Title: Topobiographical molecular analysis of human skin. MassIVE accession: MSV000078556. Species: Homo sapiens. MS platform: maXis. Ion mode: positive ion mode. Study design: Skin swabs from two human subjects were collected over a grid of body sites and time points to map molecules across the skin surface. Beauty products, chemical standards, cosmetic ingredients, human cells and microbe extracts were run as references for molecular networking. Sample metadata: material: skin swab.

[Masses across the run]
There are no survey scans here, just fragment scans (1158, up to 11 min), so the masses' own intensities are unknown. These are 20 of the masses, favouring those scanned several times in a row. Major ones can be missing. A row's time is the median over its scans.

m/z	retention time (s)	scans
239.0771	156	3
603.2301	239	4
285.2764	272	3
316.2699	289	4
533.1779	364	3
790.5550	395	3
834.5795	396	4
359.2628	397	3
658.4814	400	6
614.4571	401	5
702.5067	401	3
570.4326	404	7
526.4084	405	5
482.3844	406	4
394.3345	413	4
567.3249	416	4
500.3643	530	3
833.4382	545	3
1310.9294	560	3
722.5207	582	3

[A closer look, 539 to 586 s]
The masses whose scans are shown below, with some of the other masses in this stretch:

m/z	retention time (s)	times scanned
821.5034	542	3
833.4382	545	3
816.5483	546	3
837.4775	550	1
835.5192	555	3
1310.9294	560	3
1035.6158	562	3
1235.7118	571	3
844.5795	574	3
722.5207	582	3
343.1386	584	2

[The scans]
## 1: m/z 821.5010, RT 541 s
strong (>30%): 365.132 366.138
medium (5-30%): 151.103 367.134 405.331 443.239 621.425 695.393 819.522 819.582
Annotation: Best ion formula, uncertain: C43H74NaO13+. Another ion of the same compound would help confirm this.

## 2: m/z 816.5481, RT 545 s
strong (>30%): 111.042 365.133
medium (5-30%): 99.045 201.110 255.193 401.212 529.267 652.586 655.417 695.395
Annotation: Best ion formula, uncertain: C43H78NO13+. A better scan would help confirm this.
Peaks:
  99.045 C5H7O2+
  111.042 C6H7O2+
  201.110 C10H17O4+
  255.193 C15H27O3+
  655.417 C32H63O13+

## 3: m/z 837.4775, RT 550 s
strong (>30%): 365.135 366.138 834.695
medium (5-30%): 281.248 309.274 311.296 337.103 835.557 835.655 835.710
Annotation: Best ion formula, uncertain: C43H74KO13+. Another ion of the same compound would help confirm this.

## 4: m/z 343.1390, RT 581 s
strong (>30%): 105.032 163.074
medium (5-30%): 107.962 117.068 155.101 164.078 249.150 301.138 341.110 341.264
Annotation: Best ion formula, uncertain: C16H23O8+. A better scan would help confirm this.
Peaks:
  105.032 C7H5O+
  117.068 C9H9+
  163.074 C10H11O2+

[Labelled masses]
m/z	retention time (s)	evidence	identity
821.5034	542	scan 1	tentatively C43H74NaO13+
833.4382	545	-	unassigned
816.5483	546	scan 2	tentatively C43H78NO13+
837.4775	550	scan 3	tentatively C43H74KO13+
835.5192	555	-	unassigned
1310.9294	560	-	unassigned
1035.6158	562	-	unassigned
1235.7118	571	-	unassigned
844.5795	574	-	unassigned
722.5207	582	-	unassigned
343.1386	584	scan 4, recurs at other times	tentatively C16H23O8+ (perhaps background, or a peak's tail)